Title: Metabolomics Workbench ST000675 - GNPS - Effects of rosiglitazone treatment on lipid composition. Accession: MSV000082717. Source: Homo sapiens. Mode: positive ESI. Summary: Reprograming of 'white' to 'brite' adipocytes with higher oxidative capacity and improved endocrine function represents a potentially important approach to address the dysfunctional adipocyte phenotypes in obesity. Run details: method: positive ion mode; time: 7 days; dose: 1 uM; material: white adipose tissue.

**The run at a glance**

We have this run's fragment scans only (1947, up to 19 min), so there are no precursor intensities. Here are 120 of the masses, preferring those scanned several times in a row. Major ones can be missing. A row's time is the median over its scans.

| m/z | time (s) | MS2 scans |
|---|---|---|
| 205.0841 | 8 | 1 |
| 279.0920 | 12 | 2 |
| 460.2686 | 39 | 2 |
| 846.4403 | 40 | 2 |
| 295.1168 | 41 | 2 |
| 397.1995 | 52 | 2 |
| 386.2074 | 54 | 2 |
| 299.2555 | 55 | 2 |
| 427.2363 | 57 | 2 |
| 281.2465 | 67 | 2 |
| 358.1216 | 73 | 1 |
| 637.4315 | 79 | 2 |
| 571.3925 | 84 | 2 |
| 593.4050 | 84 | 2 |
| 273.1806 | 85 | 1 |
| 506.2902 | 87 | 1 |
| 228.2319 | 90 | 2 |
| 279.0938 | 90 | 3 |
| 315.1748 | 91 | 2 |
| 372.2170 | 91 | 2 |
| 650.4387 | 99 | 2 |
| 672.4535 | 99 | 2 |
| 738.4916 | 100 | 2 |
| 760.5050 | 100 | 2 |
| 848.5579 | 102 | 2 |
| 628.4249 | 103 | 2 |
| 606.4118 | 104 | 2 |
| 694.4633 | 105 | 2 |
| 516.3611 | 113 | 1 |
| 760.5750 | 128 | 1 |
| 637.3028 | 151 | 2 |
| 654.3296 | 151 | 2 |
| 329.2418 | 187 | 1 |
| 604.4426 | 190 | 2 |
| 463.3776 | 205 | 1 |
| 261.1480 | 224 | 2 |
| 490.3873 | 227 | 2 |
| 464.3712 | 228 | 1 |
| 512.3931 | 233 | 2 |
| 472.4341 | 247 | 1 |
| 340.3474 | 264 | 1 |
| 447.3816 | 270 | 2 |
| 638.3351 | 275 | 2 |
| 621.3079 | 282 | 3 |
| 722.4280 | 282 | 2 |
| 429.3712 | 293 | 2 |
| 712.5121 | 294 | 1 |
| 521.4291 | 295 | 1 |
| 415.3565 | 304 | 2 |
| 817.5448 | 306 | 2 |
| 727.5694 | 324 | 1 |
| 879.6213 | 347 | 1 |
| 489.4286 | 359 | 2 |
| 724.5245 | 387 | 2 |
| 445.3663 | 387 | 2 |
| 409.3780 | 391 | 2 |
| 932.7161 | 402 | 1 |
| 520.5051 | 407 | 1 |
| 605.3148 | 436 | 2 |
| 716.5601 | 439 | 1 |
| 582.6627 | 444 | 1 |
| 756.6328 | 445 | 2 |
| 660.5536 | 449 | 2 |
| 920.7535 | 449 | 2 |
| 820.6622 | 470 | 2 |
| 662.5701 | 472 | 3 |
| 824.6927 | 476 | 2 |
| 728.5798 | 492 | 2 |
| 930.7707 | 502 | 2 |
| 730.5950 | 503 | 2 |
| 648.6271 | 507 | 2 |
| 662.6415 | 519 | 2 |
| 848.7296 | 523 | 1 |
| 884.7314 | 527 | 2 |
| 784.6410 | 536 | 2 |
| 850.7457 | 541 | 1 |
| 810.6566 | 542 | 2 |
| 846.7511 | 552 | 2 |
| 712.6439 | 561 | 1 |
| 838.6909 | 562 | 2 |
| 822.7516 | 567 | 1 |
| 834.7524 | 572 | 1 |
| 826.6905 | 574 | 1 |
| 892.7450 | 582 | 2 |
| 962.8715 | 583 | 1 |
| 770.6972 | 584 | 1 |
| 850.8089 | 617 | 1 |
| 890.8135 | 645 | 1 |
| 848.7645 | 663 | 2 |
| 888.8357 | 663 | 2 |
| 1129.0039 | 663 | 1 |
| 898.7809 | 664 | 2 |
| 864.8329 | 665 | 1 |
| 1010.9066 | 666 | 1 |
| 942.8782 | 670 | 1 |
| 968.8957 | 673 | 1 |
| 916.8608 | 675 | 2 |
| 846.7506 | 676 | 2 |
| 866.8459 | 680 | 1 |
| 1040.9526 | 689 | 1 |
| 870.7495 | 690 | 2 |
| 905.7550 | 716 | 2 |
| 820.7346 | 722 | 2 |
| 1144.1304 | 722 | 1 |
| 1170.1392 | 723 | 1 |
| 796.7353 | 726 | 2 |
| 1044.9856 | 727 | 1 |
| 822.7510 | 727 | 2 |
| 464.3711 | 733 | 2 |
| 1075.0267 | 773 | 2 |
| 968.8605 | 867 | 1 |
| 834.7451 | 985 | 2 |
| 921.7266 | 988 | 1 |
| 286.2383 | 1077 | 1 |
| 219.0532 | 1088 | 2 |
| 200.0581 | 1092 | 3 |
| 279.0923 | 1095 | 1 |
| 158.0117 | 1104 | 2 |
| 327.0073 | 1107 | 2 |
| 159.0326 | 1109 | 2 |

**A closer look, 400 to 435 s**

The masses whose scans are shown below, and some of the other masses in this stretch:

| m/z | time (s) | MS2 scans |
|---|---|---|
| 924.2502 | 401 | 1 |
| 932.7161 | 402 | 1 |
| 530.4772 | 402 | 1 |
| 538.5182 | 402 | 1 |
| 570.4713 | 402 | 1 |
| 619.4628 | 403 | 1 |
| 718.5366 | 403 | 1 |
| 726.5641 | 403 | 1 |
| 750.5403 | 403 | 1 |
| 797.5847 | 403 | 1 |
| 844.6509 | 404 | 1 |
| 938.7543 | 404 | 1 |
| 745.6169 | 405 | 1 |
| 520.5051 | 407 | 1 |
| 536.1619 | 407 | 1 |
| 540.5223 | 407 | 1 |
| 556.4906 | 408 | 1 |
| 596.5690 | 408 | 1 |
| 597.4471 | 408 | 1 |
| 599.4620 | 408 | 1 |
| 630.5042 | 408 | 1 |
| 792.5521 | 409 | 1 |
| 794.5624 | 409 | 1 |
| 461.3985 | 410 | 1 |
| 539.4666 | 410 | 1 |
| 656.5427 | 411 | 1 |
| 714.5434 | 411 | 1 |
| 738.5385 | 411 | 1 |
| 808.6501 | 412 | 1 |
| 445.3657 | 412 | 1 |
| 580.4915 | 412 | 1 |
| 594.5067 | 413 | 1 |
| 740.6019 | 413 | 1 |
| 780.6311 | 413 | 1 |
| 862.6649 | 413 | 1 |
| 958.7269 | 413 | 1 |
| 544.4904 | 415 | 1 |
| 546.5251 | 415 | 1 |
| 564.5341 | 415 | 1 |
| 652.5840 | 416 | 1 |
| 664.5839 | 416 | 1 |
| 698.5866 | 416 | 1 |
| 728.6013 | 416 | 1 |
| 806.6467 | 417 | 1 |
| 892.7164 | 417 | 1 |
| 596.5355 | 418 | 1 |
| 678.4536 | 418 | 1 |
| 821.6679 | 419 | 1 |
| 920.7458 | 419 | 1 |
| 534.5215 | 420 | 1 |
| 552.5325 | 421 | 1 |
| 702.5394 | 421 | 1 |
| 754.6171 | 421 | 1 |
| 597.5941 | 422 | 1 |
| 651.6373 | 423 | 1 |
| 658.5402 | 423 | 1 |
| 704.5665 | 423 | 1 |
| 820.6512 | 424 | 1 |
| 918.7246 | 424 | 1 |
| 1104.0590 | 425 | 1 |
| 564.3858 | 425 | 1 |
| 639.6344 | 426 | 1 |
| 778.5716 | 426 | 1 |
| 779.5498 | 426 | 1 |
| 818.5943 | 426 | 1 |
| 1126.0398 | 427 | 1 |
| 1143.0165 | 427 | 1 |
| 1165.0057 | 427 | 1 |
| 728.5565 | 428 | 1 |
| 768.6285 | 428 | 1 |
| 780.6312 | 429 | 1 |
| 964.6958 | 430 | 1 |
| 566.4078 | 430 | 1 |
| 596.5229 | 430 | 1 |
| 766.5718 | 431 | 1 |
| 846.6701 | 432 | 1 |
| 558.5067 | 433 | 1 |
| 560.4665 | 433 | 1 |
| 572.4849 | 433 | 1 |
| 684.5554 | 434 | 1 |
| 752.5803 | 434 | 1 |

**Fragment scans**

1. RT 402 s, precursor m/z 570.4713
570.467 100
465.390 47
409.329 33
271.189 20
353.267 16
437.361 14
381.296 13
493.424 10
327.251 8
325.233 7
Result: Level 3: TG 30:1 | C33H60O6 | [M+NH4]+.
Peak formulas, by exact mass:
m/z 271.189 C15H27O4+
m/z 327.251 C19H35O4+
m/z 353.267 C21H37O4+
m/z 409.329 C25H45O4+
m/z 437.361 C27H49O4+
m/z 493.424 C31H57O4+ (loss of C2H7NO2)
m/z 570.467 precursor

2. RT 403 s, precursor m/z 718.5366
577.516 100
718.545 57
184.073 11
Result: Best ion formula, uncertain: C39H77NO8P+.
Peak formulas, by exact mass:
m/z 184.073 C5H15NO4P+
m/z 718.545 precursor

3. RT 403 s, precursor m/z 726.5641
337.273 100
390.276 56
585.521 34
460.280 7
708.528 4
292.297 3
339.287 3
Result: Formula candidates: C45H76NO6+ 0.47. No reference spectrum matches.

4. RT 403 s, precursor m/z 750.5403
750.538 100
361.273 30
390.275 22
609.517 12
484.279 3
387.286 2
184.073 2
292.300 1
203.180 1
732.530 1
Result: Ion formula C43H77NO7P+; adduct and structure open. Class: Glycerophospholipids.
Peak formulas, by exact mass:
m/z 184.073 C5H15NO4P+
m/z 203.180 C15H23+
m/z 292.300 C20H38N+
m/z 361.273 C23H37O3+
m/z 390.275 C20H41NO4P+
m/z 732.530 C43H75NO6P+ (loss of H2O)
m/z 750.538 precursor

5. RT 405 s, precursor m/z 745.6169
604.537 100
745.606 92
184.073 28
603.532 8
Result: C42H86N2O6P+; most likely C42H85N2O6P as [M+H]+. No structure assigned.
Peak formulas, by exact mass:
m/z 184.073 C5H15NO4P+

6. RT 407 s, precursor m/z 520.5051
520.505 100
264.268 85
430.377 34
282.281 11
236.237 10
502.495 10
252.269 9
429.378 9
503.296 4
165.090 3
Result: [M+H-H2O]+ of Cer 18:1;O2/16:0, C34H67NO3 (rule-based lipid annotation).
Peak formulas, by exact mass:
m/z 236.237 C16H30N+
m/z 252.269 C17H34N+
m/z 264.268 C18H34N+
m/z 282.281 C18H36NO+
m/z 502.495 C34H64NO+ (loss of H2O)
m/z 520.505 precursor

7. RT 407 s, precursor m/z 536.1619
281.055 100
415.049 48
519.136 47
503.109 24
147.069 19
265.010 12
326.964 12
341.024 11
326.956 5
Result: Likely siloxane background ion.

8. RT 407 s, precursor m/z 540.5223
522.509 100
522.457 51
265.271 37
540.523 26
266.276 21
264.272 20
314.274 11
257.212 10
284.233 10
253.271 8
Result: Best ion formula, uncertain: C34H68NO3+. What was isolated is the M+2 isotope of that ion.

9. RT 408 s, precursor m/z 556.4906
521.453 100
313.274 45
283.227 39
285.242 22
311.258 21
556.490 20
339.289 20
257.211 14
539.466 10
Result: Level 3: DG 30:1 | C33H62O5 | [M+NH4]+. Sum composition; the individual chains are not resolved.
Peak formulas, by exact mass:
m/z 257.211 C15H29O3+
m/z 283.227 C17H31O3+
m/z 285.242 C17H33O3+
m/z 311.258 C19H35O3+
m/z 313.274 C19H37O3+
m/z 339.289 C21H39O3+
m/z 521.453 C33H61O4+ (loss of H2O + NH3)
m/z 539.466 C33H63O5+ (loss of NH3)
m/z 556.490 precursor

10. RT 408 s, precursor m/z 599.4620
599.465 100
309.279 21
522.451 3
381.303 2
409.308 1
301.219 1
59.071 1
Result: Best ion formula, uncertain: C36H64NaO5+.
Peak formulas, by exact mass:
m/z 301.219 C20H29O2+
m/z 381.303 C23H41O4+
m/z 409.308 C26H42NaO2+
m/z 599.465 precursor

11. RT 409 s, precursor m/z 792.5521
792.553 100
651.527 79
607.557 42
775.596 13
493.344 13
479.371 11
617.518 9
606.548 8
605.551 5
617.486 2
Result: Probably PE 40:6, C45H78NO8P, as [M+H]+.
Peak formulas, by exact mass:
m/z 479.371 C29H51O5+
m/z 493.344 C29H50O4P+
m/z 605.551 C39H73O4+
m/z 606.548 C38H72NO4+
m/z 792.553 precursor

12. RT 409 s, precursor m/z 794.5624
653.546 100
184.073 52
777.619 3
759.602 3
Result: Best ion formula, uncertain: C45H81NO8P+.
Peak formulas, by exact mass:
m/z 184.073 C5H15NO4P+

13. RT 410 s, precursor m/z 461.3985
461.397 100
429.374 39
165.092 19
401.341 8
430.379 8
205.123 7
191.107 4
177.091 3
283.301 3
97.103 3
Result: C30H53O3+; most likely C30H52O3 as [M+H]+. No structure assigned.
Peak formulas, by exact mass:
m/z 97.103 C7H13+
m/z 165.092 C10H13O2+
m/z 177.091 C11H13O2+
m/z 191.107 C12H15O2+
m/z 205.123 C13H17O2+
m/z 283.301 C19H39O+
m/z 401.341 C27H45O2+ (loss of C3H8O)
m/z 429.374 C29H49O2+ (loss of CH4O)
m/z 461.397 precursor
Candidates for C30H52O3 [M+H]+, with the chance of each:
COC1Cc2c(C)c(O)c(C)c(C)c2OC1(C)CCCC(C)CCCC(C)CCCC(C)C (0.25)
COCc1c(C)c(C)c(O)c2c1OC(C)(CCCC(C)CCCC(C)CCCC(C)C)CC2 (0.09)
COC12OC(C)(CCCC(C)CCCC(C)CCCC(C)C)CCC1=C(C)C(=O)C(C)=C2C (0.06)
not listed (0.60)

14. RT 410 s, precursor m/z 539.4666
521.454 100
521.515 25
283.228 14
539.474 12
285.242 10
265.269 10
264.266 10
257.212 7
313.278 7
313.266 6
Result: Comes out with scan 9, and together they fit one molecule, C33H62O5, as [M+NH4]+ there and [M+H]+ here. The ion is then C33H63O5+.
Peak formulas, by exact mass:
m/z 257.212 C15H29O3+
m/z 283.228 C17H31O3+
m/z 285.242 C17H33O3+
m/z 521.454 C33H61O4+ (loss of H2O)
m/z 539.474 precursor

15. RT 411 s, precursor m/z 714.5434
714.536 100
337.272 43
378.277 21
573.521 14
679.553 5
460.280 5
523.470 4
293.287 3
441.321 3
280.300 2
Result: Formula: undetermined. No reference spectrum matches. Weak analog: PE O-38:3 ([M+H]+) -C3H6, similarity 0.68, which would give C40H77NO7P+.

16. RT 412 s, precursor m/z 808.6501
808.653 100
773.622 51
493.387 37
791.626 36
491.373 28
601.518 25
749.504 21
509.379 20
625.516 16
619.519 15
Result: Mass differences fit NH3 to 791.626, H2O + NH3 to 773.622. Formula: undetermined. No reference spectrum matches.

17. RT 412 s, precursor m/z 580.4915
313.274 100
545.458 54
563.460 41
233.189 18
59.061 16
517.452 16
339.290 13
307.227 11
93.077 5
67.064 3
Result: Ion formula C35H66NO5+; adduct and structure open.
Peak formulas, by exact mass:
m/z 233.189 C16H25O+
m/z 307.227 C19H31O3+
m/z 313.274 C19H37O3+
m/z 339.290 C21H39O3+
m/z 545.458 C35H61O4+ (loss of H2O + NH3)

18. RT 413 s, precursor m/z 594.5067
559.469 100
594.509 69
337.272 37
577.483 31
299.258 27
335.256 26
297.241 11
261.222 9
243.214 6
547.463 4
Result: [M+NH4]+ of DG 33:3, C36H64O5 (rule-based lipid annotation). Sum composition; the individual chains are not resolved.
Peak formulas, by exact mass:
m/z 261.222 C18H29O+
m/z 297.241 C18H33O3+
m/z 299.258 C18H35O3+
m/z 335.256 C21H35O3+
m/z 337.272 C21H37O3+
m/z 559.469 C36H63O4+ (loss of H2O + NH3)
m/z 577.483 C36H65O5+ (loss of NH3)
m/z 594.509 precursor

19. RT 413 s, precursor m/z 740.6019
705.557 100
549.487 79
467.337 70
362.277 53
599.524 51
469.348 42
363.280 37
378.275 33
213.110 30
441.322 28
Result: Ion formula C43H82NO8+; adduct and structure open.
Peak formulas, by exact mass:
m/z 441.322 C25H45O6+
m/z 467.337 C27H47O6+
m/z 549.487 C35H65O4+
m/z 599.524 C36H71O6+

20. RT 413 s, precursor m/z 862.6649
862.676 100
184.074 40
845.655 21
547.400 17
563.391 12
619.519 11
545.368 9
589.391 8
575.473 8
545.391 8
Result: Best ion formula, uncertain: C51H93NO7P+.

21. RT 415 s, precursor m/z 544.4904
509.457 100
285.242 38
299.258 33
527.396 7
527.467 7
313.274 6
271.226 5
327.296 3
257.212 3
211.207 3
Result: Level 3: DG 14:0_15:0 | C32H62O5 | [M+NH4]+.
Peak formulas, by exact mass:
m/z 271.226 C16H31O3+
m/z 285.242 C17H33O3+
m/z 299.258 C18H35O3+
m/z 313.274 C19H37O3+
m/z 509.457 C32H61O4+ (loss of H2O + NH3)
m/z 527.467 C32H63O5+ (loss of NH3)

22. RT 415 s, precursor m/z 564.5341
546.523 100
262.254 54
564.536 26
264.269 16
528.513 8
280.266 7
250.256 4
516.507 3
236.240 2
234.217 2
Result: A weak lead: Cer 36:2;O2, C36H69NO3, [M+H]+.
Peak formulas, by exact mass:
m/z 262.254 C18H32N+
m/z 264.269 C18H34N+
m/z 280.266 C18H34NO+
m/z 528.513 C36H66NO+ (loss of 2 H2O)
m/z 546.523 C36H68NO2+ (loss of H2O)
m/z 564.536 precursor

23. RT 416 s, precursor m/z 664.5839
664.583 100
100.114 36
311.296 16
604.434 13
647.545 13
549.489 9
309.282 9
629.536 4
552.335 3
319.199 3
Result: Best ion formula, uncertain: C41H78NO5+.
Peak formulas, by exact mass:
m/z 100.114 C6H14N+
m/z 311.296 C20H39O2+
m/z 549.489 C35H65O4+
m/z 664.583 precursor

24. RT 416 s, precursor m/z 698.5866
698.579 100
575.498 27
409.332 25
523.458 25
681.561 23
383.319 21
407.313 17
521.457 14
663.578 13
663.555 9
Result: Mass differences fit NH3 to 681.561, H2O + NH3 to 663.555. Formula: undetermined. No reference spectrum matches.

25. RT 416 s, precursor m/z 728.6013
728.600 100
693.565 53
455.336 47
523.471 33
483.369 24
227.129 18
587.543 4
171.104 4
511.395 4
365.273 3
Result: Best ion formula, uncertain: C42H82NO8+.
Peak formulas, by exact mass:
m/z 227.129 C12H19O4+
m/z 455.336 C26H47O6+
m/z 483.369 C28H51O6+
m/z 523.471 C33H63O4+
m/z 587.543 C39H71O3+
m/z 693.565 C42H77O7+ (loss of H2O + NH3)
m/z 728.600 precursor

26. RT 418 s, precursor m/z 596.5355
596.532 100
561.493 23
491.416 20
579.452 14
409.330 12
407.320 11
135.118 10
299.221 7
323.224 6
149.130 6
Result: Low-mass fragments fit 135.118 C10H15+. Formula: undetermined. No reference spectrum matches.

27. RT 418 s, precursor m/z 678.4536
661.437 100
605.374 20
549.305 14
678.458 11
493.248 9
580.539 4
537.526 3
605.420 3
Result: Formula candidates: C38H64NO9+ 0.31. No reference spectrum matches.

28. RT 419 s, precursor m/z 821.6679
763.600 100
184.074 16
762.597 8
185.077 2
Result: Best ion formula, uncertain: C45H94N2O8P+.
Peak formulas, by exact mass:
m/z 184.074 C5H15NO4P+
m/z 762.597 C42H85NO8P+ (loss of C3H9N)
m/z 763.600 C41H84N2O8P+ (loss of C4H10)

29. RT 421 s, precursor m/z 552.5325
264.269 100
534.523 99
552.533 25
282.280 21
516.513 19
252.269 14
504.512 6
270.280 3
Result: [M+H]+ of Cer 18:1;O2/17:0, C35H69NO3 (rule-based lipid annotation).
Peak formulas, by exact mass:
m/z 252.269 C17H34N+
m/z 264.269 C18H34N+
m/z 282.280 C18H36NO+
m/z 504.512 C34H66NO+ (loss of CH4O2)
m/z 516.513 C35H66NO+ (loss of 2 H2O)
m/z 534.523 C35H68NO2+ (loss of H2O)
m/z 552.533 precursor

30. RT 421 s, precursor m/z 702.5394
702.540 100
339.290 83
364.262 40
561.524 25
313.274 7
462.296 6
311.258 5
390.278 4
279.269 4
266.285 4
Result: C39H77NO7P+; most likely C39H76NO7P as [M+H]+. No structure assigned. Class: Glycerophospholipids.
Peak formulas, by exact mass:
m/z 266.285 C18H36N+
m/z 279.269 C19H35O+
m/z 311.258 C19H35O3+
m/z 313.274 C19H37O3+
m/z 339.290 C21H39O3+
m/z 390.278 C20H41NO4P+
m/z 462.296 C23H45NO6P+
m/z 561.524 C37H69O3+
m/z 702.540 precursor

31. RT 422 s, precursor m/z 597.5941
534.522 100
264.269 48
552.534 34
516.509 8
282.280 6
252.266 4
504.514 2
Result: Likely inorganic or metal-containing ion.

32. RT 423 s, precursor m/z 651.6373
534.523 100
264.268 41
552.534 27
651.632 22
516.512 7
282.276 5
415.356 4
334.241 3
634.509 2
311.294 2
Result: [M+NH4]+ of Cer 41:2;O2, C41H79NO3.
Peak formulas, by exact mass:
m/z 264.268 C18H34N+
m/z 534.523 C35H68NO2+
m/z 552.534 C35H70NO3+ (loss of C6H13N)

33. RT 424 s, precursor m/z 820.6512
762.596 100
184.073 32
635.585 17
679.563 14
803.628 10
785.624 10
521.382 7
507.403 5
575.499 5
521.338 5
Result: Mass differences fit NH3 to 803.628, H2O + NH3 to 785.624. Formula: undetermined. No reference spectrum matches.

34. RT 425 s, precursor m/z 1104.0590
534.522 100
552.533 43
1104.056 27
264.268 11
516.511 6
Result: Appears at about the same time as scan 29, and the two masses fit one molecule, C35H69NO3, as [M+H]+ there and [2M+H]+ here. The ion is then C70H139N2O6+.

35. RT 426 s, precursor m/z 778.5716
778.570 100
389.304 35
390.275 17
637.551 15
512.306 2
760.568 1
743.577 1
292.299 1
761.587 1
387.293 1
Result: C45H81NO7P+; most likely C45H80NO7P as [M+H]+. No structure assigned. Class: Glycerophospholipids.
Peak formulas, by exact mass:
m/z 389.304 C25H41O3+
m/z 390.275 C20H41NO4P+
m/z 778.570 precursor

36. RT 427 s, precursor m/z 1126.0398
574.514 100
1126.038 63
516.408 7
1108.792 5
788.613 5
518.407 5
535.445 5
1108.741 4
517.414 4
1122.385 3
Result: Best ion formula, uncertain: C70H138N2NaO6+. This ion alone may not settle the call.

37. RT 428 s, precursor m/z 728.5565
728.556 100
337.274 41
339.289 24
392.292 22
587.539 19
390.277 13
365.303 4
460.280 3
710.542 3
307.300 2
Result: A weak lead: PE O-36:3, C41H78NO7P, [M+H]+.
Peak formulas, by exact mass:
m/z 307.300 C21H39O+
m/z 337.274 C21H37O3+
m/z 339.289 C21H39O3+
m/z 365.303 C23H41O3+
m/z 392.292 C20H43NO4P+
m/z 460.280 C23H43NO6P+
m/z 587.539 C39H71O3+
m/z 728.556 precursor

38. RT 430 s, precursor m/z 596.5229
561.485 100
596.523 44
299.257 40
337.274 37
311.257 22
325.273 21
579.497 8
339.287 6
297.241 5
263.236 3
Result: diacylglycerol; DG 33:2; C36H66O5; [M+NH4]+.
Peak formulas, by exact mass:
m/z 297.241 C18H33O3+
m/z 299.257 C18H35O3+
m/z 311.257 C19H35O3+
m/z 325.273 C20H37O3+
m/z 337.274 C21H37O3+
m/z 339.287 C21H39O3+
m/z 561.485 C36H65O4+ (loss of H2O + NH3)
m/z 579.497 C36H67O5+ (loss of NH3)
m/z 596.523 precursor

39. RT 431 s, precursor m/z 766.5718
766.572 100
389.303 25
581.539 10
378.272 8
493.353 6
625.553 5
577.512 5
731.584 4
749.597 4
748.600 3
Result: Best ion formula, uncertain: C44H81NO7P+.
Peak formulas, by exact mass:
m/z 389.303 C25H41O3+
m/z 625.553 C42H73O3+
m/z 766.572 precursor

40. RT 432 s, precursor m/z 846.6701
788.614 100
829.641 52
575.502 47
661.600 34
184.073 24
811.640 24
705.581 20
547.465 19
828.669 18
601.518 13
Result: Mass differences fit H2O to 828.669, H2O + NH3 to 811.640. Formula: undetermined. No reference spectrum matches.

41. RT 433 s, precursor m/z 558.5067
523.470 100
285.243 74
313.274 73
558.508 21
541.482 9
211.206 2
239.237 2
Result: The fragments point to diacylglycerol: DG 14:0_16:0, C33H64O5, [M+NH4]+.
Peak formulas, by exact mass:
m/z 285.243 C17H33O3+
m/z 313.274 C19H37O3+
m/z 523.470 C33H63O4+ (loss of H2O + NH3)
m/z 541.482 C33H65O5+ (loss of NH3)
m/z 558.508 precursor

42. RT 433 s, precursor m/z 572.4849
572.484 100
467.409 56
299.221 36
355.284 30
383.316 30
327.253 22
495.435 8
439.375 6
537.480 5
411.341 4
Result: [M+NH4]+ of TG 30:0, C33H62O6 (rule-based lipid annotation).
Peak formulas, by exact mass:
m/z 299.221 C17H31O4+
m/z 327.253 C19H35O4+
m/z 355.284 C21H39O4+
m/z 383.316 C23H43O4+
m/z 467.409 C29H55O4+
m/z 572.484 precursor

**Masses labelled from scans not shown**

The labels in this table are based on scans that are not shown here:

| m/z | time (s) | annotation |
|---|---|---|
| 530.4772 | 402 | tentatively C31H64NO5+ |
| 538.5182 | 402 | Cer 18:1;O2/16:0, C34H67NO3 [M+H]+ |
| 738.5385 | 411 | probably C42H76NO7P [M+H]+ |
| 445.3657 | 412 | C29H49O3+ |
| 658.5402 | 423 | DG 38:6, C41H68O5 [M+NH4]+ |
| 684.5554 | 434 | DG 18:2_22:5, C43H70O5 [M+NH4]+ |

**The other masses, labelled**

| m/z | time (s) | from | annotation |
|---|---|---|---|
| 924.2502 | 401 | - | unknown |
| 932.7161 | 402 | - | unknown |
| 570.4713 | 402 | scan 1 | TG 30:1, C33H60O6 [M+NH4]+ |
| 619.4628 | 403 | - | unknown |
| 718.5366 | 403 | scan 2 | tentatively C39H77NO8P+ |
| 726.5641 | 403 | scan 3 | unknown |
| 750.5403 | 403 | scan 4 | C43H77NO7P+ |
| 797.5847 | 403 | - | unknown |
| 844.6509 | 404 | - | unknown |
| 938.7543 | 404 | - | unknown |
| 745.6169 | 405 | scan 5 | probably C42H85N2O6P [M+H]+ |
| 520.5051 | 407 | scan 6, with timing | probably [M+H-H2O]+ of the molecule that gives 538.5182 (Cer 18:1;O2/16:0) |
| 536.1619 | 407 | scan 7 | probably a siloxane background ion |
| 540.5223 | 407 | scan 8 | perhaps an isotope peak of C34H68NO3+ |
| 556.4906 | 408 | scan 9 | DG 30:1, C33H62O5 [M+NH4]+ |
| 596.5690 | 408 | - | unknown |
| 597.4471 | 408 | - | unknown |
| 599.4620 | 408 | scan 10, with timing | probably [M+Na]+ of the molecule that gives 594.5067 (DG 33:3) |
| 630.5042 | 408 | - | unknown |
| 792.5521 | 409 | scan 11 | likely PE 40:6, C45H78NO8P [M+H]+ |
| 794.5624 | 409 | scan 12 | tentatively C45H81NO8P+ |
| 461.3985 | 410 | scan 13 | probably C30H52O3 [M+H]+ |
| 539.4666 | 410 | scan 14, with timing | probably [M+H]+ of the molecule that gives 556.4906 (DG 30:1) |
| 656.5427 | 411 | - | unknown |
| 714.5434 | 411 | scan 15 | unknown |
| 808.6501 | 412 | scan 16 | unknown |
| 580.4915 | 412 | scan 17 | C35H66NO5+ |
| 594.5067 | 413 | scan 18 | DG 33:3, C36H64O5 [M+NH4]+ |
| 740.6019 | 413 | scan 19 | C43H82NO8+ |
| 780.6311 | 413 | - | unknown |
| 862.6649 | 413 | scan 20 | tentatively C51H93NO7P+ |
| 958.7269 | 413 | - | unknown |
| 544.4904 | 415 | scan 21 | DG 14:0_15:0, C32H62O5 [M+NH4]+ |
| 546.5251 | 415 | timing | probably [M+H-H2O]+ of the molecule that gives 564.5341 (tentatively Cer 36:2;O2) |
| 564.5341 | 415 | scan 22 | tentatively Cer 36:2;O2, C36H69NO3 [M+H]+ |
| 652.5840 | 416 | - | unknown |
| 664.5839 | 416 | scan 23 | tentatively C41H78NO5+ |
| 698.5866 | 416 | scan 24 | unknown |
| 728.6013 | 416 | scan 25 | tentatively C42H82NO8+ |
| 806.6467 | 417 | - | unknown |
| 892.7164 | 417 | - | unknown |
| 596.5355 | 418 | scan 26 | unknown |
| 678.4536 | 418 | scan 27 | unknown |
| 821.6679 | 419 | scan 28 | tentatively C45H94N2O8P+ |
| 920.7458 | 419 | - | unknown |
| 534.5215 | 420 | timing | probably [M+H-H2O]+ of the molecule that gives 552.5325 (Cer 18:1;O2/17:0) |
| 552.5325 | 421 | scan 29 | Cer 18:1;O2/17:0, C35H69NO3 [M+H]+ |
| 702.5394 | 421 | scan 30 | probably C39H76NO7P [M+H]+ |
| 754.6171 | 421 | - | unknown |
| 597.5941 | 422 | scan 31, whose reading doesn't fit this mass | unknown |
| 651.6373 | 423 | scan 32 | Cer 41:2;O2, C41H79NO3 [M+NH4]+ |
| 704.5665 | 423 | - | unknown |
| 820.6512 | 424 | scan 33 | unknown |
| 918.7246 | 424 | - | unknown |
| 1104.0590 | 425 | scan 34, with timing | probably [2M+H]+ of the molecule that gives 552.5325 (Cer 18:1;O2/17:0) |
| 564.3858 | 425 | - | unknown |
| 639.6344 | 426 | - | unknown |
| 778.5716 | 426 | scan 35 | probably C45H80NO7P [M+H]+ |
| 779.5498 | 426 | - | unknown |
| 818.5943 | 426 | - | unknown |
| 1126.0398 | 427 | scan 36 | tentatively C70H138N2NaO6+ |
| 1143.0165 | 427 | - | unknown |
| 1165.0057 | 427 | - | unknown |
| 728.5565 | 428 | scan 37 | tentatively PE O-36:3, C41H78NO7P [M+H]+ |
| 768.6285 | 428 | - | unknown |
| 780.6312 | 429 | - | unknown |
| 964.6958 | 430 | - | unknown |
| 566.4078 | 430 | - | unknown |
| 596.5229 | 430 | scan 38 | DG 33:2, C36H66O5 [M+NH4]+ |
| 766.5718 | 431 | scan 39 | tentatively C44H81NO7P+ |
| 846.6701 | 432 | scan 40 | unknown |
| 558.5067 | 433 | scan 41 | DG 14:0_16:0, C33H64O5 [M+NH4]+ |
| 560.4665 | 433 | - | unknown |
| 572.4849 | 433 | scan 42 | TG 30:0, C33H62O6 [M+NH4]+ |
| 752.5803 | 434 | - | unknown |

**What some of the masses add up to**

- At 402 s, 2 masses probably come from one molecule, Cer 18:1;O2/16:0 (C34H67NO3): 538.5182 [M+H]+ and 520.5051 [M+H-H2O]+.
- At 408 s, 2 masses probably come from one molecule, DG 30:1 (C33H62O5): 556.4906 [M+NH4]+ and 539.4666 [M+H]+.
- At 413 s, 2 masses probably come from one molecule, DG 33:3 (C36H64O5): 594.5067 [M+NH4]+ and 599.4620 [M+Na]+.
- At 415 s, 2 masses probably come from one molecule, tentatively Cer 36:2;O2 (C36H69NO3): 564.5341 [M+H]+ and 546.5251 [M+H-H2O]+.
- At 421 s, 3 masses probably come from one molecule, Cer 18:1;O2/17:0 (C35H69NO3): 552.5325 [M+H]+, 534.5215 [M+H-H2O]+ and 1104.0590 [2M+H]+.